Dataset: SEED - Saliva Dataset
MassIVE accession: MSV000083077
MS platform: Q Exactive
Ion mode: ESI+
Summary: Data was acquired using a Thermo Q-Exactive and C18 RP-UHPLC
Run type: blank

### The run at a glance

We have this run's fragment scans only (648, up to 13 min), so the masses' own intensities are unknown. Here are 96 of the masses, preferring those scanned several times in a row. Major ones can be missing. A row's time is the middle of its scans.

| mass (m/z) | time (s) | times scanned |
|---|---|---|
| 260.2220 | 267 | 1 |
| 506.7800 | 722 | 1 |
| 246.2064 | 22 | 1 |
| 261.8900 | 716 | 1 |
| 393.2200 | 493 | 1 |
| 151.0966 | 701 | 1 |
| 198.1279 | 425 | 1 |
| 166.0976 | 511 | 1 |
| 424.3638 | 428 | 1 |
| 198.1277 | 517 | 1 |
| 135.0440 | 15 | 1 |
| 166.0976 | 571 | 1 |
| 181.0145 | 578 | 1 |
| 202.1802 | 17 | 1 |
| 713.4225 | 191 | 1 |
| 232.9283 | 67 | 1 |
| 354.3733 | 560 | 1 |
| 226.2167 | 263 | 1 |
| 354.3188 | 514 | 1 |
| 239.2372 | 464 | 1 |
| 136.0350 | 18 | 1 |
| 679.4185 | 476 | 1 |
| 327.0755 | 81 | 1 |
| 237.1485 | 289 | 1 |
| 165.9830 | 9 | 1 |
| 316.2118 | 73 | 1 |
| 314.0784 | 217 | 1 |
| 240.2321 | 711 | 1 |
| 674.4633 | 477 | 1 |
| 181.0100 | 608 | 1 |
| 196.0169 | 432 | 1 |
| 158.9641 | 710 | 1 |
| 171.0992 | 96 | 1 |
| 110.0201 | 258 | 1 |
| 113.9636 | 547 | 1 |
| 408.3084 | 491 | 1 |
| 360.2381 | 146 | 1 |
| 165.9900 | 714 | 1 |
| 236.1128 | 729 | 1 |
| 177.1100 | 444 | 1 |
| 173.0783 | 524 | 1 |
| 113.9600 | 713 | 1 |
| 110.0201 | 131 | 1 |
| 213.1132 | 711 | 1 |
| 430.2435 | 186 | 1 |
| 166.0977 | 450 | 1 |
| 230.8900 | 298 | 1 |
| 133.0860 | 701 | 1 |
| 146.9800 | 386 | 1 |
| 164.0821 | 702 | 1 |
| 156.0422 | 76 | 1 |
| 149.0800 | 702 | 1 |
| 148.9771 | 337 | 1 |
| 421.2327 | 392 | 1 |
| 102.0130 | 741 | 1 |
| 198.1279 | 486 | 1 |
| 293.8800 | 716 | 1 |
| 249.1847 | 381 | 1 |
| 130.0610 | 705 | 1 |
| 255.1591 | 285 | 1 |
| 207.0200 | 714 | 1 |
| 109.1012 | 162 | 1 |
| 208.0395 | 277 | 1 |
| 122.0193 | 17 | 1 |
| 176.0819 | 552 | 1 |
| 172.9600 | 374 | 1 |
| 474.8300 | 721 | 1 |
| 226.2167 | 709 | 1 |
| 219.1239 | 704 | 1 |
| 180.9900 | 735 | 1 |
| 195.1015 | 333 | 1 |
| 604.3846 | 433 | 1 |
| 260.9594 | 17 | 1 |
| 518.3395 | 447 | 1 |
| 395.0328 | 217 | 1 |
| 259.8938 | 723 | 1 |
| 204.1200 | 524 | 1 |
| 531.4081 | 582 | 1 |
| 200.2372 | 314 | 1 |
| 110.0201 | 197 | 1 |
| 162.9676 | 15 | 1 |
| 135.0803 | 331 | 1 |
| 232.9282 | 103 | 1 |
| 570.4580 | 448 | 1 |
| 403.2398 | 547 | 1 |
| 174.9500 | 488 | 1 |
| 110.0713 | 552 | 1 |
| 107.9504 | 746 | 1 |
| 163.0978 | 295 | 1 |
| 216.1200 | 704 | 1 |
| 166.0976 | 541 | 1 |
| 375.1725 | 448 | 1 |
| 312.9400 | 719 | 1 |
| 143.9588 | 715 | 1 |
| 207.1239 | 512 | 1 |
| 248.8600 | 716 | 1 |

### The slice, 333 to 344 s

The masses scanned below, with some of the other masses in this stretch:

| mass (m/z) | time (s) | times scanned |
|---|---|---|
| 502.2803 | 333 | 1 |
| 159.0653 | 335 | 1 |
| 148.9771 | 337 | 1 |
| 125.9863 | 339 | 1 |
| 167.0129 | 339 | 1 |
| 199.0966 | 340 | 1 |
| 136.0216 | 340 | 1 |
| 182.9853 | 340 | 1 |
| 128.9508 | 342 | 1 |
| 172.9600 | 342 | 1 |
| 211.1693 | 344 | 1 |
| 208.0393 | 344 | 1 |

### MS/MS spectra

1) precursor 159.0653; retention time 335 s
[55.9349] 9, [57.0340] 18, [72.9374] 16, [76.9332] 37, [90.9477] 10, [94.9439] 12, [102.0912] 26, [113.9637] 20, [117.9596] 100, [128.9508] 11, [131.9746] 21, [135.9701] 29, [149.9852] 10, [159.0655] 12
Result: Best ion formula, uncertain: C7H11O4+. This scan alone may not settle the call. Much of the strong signal is not assigned to this ion.

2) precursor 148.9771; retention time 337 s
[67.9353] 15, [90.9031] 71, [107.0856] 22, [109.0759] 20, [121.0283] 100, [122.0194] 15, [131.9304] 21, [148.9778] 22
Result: No confident formula. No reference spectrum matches.

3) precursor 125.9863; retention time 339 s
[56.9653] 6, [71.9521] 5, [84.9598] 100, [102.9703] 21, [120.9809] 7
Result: Likely inorganic or metal-containing ion. Estimated probability 0.80.

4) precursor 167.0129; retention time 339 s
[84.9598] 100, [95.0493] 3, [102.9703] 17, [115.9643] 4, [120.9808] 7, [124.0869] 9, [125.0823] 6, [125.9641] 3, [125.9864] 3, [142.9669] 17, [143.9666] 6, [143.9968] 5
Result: Likely inorganic or metal-containing ion. Estimated probability 0.80.

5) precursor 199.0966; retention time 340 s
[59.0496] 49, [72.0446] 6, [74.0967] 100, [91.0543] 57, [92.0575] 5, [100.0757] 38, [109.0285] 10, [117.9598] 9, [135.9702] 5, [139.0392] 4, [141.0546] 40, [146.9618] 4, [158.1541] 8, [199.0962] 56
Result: Ion C10H15O4+, likely [M+H]+ of C10H14O4; structure open. Estimated probability 0.82.
Assigned peaks:
  m/z 59.0496 C3H7O+ (C7H8O3 lost)
  m/z 91.0543 C7H7+ (C3H8O4 lost)
  m/z 109.0285 C6H5O2+ (C4H10O2 lost)
  m/z 139.0392 C7H7O3+ (C3H8O lost)
  m/z 141.0546 C7H9O3+ (C3H6O lost)
  m/z 199.0962 C10H15O4+ (precursor)

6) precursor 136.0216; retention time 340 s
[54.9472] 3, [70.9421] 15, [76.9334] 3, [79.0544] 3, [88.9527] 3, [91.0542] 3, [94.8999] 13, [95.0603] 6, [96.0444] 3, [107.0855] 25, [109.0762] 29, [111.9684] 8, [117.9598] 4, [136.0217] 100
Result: Best ion formula, uncertain: C7H6NS+.

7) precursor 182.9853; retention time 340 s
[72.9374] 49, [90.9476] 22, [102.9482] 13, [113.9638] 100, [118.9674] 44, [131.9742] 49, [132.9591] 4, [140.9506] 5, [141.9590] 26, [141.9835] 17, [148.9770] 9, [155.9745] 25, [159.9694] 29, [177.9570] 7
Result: Likely inorganic or metal-containing ion. Estimated probability 0.80.

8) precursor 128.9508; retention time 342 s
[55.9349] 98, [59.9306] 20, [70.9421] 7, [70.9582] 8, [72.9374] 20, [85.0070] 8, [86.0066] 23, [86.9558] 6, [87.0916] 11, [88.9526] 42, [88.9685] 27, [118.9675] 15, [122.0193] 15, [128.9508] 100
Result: Likely inorganic or metal-containing ion. Estimated probability 0.80.

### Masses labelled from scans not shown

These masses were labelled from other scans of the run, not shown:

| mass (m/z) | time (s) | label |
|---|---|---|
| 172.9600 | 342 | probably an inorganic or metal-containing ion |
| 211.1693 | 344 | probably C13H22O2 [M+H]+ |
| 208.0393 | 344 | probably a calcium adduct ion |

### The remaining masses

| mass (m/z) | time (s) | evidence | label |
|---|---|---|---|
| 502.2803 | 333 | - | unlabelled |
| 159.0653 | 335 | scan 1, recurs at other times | tentatively C7H11O4+ (the spectrum may be mixed) (perhaps background, or a peak's tail) |
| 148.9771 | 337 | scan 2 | unlabelled |
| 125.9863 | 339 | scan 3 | probably an inorganic or metal-containing ion |
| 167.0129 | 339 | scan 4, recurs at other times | probably an inorganic or metal-containing ion (perhaps background, or a peak's tail) |
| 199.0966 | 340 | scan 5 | probably C10H14O4 [M+H]+ |
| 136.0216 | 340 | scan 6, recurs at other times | tentatively C7H6NS+ (perhaps background, or a peak's tail) |
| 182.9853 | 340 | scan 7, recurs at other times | probably an inorganic or metal-containing ion (perhaps background, or a peak's tail) |
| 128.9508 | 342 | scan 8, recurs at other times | probably an inorganic or metal-containing ion (perhaps background, or a peak's tail) |